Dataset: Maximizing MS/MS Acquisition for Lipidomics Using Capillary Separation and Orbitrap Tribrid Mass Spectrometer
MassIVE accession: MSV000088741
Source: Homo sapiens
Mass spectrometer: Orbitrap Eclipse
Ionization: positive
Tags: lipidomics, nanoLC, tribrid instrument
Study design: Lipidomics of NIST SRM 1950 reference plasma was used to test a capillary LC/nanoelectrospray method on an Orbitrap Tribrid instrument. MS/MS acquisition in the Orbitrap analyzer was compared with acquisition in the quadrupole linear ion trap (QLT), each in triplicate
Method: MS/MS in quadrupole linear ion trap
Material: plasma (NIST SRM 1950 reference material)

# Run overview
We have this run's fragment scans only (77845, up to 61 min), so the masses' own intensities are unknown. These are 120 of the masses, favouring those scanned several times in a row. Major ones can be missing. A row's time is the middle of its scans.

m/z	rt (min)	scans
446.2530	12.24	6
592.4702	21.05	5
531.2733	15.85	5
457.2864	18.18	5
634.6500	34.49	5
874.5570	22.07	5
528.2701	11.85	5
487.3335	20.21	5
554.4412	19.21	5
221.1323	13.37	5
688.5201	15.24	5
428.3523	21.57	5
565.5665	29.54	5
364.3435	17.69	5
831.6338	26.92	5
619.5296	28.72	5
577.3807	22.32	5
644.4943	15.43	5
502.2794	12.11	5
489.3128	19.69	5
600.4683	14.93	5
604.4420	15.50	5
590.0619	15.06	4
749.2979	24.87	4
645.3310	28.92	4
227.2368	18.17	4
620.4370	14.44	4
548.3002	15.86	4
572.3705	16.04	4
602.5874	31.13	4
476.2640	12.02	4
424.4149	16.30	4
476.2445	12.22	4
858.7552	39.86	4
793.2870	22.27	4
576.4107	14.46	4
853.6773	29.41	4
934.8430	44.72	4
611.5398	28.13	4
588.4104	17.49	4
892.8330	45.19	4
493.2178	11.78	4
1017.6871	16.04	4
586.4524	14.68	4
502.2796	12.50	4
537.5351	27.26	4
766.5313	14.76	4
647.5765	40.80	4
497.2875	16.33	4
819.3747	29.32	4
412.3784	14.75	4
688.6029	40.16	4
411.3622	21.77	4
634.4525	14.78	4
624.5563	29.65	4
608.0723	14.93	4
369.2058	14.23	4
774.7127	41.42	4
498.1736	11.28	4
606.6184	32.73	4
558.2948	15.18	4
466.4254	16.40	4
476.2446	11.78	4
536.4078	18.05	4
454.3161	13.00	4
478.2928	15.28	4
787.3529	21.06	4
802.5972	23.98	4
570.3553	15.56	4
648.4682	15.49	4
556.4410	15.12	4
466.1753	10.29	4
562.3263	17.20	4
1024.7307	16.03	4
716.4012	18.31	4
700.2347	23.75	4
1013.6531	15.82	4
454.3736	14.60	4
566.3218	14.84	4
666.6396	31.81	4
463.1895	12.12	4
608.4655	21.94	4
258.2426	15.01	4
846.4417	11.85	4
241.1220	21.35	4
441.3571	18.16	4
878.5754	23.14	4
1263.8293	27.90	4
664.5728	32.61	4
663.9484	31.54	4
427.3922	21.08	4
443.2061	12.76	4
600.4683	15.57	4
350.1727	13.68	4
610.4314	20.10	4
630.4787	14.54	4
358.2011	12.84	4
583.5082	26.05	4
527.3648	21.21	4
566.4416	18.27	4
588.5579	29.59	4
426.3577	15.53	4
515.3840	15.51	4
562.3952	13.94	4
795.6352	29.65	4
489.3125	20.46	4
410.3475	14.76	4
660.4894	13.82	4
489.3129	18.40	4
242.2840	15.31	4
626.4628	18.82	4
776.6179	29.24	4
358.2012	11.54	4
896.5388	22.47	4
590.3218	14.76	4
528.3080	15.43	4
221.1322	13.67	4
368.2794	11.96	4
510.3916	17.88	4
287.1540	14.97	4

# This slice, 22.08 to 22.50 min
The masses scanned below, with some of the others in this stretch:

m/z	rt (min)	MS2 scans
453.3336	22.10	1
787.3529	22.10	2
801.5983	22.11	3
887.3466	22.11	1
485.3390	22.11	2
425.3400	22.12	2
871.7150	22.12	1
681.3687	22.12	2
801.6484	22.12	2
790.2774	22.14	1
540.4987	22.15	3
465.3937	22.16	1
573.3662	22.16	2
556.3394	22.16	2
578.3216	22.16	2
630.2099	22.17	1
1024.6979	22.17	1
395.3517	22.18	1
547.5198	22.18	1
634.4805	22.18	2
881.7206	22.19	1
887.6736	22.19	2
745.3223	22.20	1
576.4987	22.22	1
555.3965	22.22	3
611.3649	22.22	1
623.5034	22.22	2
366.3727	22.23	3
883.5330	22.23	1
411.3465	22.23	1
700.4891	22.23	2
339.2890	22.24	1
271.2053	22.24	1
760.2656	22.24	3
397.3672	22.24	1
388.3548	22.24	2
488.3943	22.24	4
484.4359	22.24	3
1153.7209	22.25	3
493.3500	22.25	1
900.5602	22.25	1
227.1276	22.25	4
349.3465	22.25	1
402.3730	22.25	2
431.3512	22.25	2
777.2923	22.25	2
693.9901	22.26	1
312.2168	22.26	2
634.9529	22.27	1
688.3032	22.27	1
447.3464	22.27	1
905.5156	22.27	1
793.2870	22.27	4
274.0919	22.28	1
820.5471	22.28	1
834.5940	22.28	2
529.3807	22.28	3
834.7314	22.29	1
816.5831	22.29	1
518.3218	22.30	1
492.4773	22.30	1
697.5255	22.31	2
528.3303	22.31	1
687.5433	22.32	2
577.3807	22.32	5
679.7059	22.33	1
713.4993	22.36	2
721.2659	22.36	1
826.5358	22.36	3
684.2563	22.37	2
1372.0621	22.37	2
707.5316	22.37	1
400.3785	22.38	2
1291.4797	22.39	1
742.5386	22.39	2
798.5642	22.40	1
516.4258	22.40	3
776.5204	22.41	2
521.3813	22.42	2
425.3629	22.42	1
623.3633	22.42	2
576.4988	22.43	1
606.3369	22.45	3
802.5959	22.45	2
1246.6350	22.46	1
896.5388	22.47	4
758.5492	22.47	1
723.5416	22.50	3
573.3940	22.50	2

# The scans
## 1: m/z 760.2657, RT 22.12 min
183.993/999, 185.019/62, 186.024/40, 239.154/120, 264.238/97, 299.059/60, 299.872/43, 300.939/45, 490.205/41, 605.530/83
Ion formula probably C33H46NO19+. A better scan would help confirm this. Much of the strong signal is not assigned to this ion.

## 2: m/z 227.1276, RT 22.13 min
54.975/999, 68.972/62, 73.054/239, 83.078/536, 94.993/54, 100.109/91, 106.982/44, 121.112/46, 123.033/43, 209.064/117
The ion is C12H19O4+. A better scan would help confirm this. Much of the strong signal is not assigned to this ion.

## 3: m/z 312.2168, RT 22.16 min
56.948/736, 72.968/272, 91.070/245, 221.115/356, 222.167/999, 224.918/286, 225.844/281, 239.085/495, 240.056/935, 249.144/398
Ion formula probably C17H30NO4+. Much of the strong signal is not assigned to this ion.

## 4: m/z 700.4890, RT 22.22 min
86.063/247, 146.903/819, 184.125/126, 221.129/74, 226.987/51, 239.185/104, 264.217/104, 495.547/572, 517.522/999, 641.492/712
Ion formula probably C36H72NNaO8P+. Likely class: Glycerophospholipids.
Annotated peaks:
264.217 C13H30NO4+
495.547 C34H71O+

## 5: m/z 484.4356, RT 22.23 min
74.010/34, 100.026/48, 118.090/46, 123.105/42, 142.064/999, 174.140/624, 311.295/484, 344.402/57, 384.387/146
Ion formula probably C29H58NO4+.

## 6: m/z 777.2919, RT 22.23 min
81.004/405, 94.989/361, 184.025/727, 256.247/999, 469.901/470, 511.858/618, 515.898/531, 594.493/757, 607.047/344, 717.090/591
Ion formula probably C33H49N2O19+. Another ion of the same compound would help confirm this. Much of the strong signal is not assigned to this ion.

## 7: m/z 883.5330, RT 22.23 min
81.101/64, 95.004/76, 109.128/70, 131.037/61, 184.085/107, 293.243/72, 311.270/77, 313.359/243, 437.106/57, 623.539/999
C47H80O13P+; most likely C47H79O13P as [M+H]+. No structure assigned. A better scan would help confirm this.
Annotated peaks:
623.539 C42H71O3+

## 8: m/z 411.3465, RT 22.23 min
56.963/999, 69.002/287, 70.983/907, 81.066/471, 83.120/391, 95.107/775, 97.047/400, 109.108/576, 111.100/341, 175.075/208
The ion is C25H47O4+. A better scan would help confirm this. Much of the strong signal is not assigned to this ion.

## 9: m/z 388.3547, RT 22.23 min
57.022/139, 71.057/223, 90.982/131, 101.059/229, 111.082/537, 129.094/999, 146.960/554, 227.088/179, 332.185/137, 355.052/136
The ion is C24H47NNaO+. Another ion of the same compound would help confirm this. Much of the strong signal is not assigned to this ion.

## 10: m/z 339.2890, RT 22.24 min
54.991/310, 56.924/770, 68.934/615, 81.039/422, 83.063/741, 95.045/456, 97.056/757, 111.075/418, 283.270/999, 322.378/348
No confident formula. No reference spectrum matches.

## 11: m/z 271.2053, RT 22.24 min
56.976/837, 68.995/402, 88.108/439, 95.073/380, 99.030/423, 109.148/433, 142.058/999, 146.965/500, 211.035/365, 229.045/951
No confident formula. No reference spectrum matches.

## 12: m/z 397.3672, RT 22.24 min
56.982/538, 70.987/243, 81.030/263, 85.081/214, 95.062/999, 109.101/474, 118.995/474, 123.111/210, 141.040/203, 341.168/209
No confident formula. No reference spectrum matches.

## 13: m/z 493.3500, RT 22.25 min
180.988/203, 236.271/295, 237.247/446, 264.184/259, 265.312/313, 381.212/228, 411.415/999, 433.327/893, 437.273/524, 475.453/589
The ion is C27H50NaO6+. Another ion of the same compound would help confirm this.

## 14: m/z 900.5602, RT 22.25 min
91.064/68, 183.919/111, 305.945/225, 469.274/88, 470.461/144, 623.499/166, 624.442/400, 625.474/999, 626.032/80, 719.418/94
Ion formula probably C47H83NO13P+.
Annotated peaks:
469.274 C32H37O3+
623.499 C34H72O7P+

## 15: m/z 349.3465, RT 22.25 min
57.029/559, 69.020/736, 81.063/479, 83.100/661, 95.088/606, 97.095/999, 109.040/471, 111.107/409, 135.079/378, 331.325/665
No confident formula. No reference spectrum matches.

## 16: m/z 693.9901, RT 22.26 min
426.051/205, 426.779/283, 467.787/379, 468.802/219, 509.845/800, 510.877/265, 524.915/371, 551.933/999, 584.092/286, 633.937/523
Reads as inorganic or metal-containing ion.

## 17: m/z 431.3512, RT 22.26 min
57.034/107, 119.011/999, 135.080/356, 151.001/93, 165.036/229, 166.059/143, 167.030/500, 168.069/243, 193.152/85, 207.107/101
Ion formula probably C28H47O3+. A better scan would help confirm this. Much of the strong signal is not assigned to this ion.

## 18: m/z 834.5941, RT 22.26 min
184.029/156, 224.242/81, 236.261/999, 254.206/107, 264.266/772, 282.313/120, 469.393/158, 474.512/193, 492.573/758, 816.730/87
Ion formula probably C44H84NO13+.

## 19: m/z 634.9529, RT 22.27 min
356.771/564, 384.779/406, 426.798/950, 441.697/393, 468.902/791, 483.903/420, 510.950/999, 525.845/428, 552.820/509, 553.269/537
Reads as inorganic or metal-containing ion.

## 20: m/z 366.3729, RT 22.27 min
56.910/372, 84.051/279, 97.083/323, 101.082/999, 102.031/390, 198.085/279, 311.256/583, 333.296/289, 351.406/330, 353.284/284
The ion is C24H48NO+. A better scan would help confirm this. Much of the strong signal is not assigned to this ion.

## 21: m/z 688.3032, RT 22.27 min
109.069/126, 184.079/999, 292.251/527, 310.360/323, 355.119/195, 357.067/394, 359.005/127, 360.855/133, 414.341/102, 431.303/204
No confident formula. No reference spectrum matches.

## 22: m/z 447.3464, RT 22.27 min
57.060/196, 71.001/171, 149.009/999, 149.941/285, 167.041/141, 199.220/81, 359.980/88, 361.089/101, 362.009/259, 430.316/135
Ion formula probably C28H47O4+. A better scan would help confirm this. Much of the strong signal is not assigned to this ion.

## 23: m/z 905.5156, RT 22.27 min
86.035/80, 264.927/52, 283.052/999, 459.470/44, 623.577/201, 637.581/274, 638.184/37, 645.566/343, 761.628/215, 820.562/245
Elutes with scan 7, and together they fit one molecule, C47H79O13P, as [M+H]+ there and [M+Na]+ here. Likely the lipid PI 38:6 (C47H79O13P, [M+Na]+). Another ion of the same compound would help confirm this.

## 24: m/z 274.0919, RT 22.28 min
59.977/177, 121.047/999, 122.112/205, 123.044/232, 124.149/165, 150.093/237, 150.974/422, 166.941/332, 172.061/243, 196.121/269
No confident formula. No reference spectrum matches.

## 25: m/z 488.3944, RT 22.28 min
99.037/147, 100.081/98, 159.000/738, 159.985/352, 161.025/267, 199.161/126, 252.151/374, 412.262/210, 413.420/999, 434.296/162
The ion is C27H54NO6+. A better scan would help confirm this. Much of the strong signal is not assigned to this ion.

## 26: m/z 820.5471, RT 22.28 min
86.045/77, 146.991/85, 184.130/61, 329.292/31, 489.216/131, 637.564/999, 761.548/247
Ion formula probably C44H80NNaO9P+. A better scan would help confirm this.

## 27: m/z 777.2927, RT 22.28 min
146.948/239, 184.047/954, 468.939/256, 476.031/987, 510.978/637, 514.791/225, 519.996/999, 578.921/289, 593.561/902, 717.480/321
Ion formula probably C33H49N2O19+. Another ion of the same compound would help confirm this. Much of the strong signal is not assigned to this ion.

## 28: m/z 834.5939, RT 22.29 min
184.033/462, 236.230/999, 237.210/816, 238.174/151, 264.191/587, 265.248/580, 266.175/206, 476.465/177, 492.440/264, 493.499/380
Ion formula probably C44H84NO13+. A better scan would help confirm this.

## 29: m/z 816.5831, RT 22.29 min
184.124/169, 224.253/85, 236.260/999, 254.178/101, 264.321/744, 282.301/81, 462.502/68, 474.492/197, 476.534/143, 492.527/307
Ion formula probably C44H82NO12+. A better scan would help confirm this. Much of the strong signal is not assigned to this ion.

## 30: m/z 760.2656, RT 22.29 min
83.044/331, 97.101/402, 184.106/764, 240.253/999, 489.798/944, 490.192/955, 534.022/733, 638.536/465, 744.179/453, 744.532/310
Ion formula probably C33H46NO19+. Much of the strong signal is not assigned to this ion.

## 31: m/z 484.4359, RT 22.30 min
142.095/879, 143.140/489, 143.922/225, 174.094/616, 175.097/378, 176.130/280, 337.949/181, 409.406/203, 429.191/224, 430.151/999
Ion formula probably C29H58NO4+. A better scan would help confirm this. Much of the strong signal is not assigned to this ion.

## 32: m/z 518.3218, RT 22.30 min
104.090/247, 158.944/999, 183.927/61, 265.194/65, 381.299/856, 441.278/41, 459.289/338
Ion formula probably C24H50NNaO7P+. A better scan would help confirm this.
Annotated peaks:
265.194 C20H25+
381.299 C23H41O4+

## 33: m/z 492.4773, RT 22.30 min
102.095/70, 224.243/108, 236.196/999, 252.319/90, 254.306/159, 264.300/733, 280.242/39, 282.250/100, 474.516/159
Ion formula probably C32H62NO2+. A better scan would help confirm this. Much of the strong signal is not assigned to this ion.

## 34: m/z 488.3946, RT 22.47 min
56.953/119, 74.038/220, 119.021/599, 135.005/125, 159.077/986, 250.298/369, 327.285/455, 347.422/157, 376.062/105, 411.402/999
The ion is C27H54NO6+. A better scan would help confirm this. Much of the strong signal is not assigned to this ion.

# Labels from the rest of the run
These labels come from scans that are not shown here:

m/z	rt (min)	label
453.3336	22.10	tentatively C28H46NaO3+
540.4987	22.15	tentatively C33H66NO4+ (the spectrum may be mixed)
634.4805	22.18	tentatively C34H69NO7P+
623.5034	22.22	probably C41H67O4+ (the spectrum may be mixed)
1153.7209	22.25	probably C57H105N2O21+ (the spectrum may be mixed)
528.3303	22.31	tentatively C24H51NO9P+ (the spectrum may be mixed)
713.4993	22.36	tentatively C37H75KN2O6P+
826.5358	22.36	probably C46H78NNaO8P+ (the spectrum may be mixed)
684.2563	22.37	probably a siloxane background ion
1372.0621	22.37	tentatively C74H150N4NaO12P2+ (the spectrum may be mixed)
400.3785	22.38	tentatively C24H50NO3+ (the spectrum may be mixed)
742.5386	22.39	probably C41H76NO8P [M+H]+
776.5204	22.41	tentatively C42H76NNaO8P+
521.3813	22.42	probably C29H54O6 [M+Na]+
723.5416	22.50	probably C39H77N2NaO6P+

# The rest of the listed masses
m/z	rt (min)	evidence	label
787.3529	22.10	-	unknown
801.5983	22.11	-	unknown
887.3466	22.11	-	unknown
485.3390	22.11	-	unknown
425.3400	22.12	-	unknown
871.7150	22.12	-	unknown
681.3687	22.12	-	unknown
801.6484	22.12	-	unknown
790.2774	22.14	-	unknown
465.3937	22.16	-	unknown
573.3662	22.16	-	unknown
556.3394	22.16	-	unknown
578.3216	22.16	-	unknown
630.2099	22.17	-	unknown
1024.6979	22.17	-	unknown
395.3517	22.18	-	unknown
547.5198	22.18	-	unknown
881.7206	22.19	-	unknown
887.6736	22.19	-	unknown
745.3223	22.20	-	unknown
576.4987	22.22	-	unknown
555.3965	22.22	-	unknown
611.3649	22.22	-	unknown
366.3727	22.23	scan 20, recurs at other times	probably C24H48NO+ (the spectrum may be mixed) (perhaps background, or a peak's tail)
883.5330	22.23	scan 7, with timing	probably [M+H]+ of the molecule that gives 905.5156 (likely PI 38:6)
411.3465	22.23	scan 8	probably C25H47O4+ (the spectrum may be mixed)
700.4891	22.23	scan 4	tentatively C36H72NNaO8P+
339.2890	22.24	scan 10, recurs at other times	unknown (perhaps background, or a peak's tail)
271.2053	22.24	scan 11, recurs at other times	unknown (perhaps background, or a peak's tail)
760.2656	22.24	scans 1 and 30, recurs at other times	tentatively C33H46NO19+ (the spectrum may be mixed) (perhaps background, or a peak's tail)
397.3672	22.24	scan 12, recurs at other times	unknown (perhaps background, or a peak's tail)
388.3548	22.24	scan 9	probably C24H47NNaO+ (the spectrum may be mixed)
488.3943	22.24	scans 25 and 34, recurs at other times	probably C27H54NO6+ (the spectrum may be mixed) (perhaps background, or a peak's tail)
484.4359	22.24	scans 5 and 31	tentatively C29H58NO4+
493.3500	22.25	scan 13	probably C27H50NaO6+
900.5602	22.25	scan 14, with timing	probably [M+NH4]+ of the molecule that gives 905.5156 (likely PI 38:6)
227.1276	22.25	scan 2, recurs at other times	probably C12H19O4+ (the spectrum may be mixed) (perhaps background, or a peak's tail)
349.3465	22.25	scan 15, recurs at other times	unknown (perhaps background, or a peak's tail)
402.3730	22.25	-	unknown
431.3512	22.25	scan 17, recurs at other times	tentatively C28H47O3+ (the spectrum may be mixed) (perhaps background, or a peak's tail)
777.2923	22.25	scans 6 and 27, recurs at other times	tentatively C33H49N2O19+ (the spectrum may be mixed) (perhaps background, or a peak's tail)
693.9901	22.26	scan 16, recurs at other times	probably an inorganic or metal-containing ion (perhaps background, or a peak's tail)
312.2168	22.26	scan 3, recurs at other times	tentatively C17H30NO4+ (the spectrum may be mixed) (perhaps background, or a peak's tail)
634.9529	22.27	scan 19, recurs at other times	probably an inorganic or metal-containing ion (perhaps background, or a peak's tail)
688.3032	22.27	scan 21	unknown
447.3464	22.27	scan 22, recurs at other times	tentatively C28H47O4+ (the spectrum may be mixed) (perhaps background, or a peak's tail)
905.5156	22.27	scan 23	likely PI 38:6, C47H79O13P [M+Na]+
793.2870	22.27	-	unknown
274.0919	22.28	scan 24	unknown
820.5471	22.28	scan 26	tentatively C44H80NNaO9P+
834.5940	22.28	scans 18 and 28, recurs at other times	tentatively C44H84NO13+ (perhaps background, or a peak's tail)
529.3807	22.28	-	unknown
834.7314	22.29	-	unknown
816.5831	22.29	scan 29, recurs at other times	tentatively C44H82NO12+ (the spectrum may be mixed) (perhaps background, or a peak's tail)
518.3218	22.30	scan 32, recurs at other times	tentatively C24H50NNaO7P+ (perhaps background, or a peak's tail)
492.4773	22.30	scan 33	tentatively C32H62NO2+ (the spectrum may be mixed)
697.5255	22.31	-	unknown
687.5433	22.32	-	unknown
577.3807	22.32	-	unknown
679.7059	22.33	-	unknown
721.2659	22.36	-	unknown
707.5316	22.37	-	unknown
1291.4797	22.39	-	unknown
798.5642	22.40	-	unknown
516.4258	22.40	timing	probably [M+NH4]+ of the molecule that gives 521.3813 (C29H54O6)
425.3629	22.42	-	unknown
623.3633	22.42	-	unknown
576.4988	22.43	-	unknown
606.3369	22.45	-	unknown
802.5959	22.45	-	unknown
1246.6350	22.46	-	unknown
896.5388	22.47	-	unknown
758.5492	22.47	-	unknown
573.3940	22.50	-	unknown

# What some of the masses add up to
- At 22.27 min, 3 masses probably come from one molecule, likely PI 38:6 (C47H79O13P): 905.5156 [M+Na]+, 883.5330 [M+H]+ and 900.5602 [M+NH4]+.
- At 22.42 min, 2 masses probably come from one molecule, C29H54O6: 521.3813 [M+Na]+ and 516.4258 [M+NH4]+.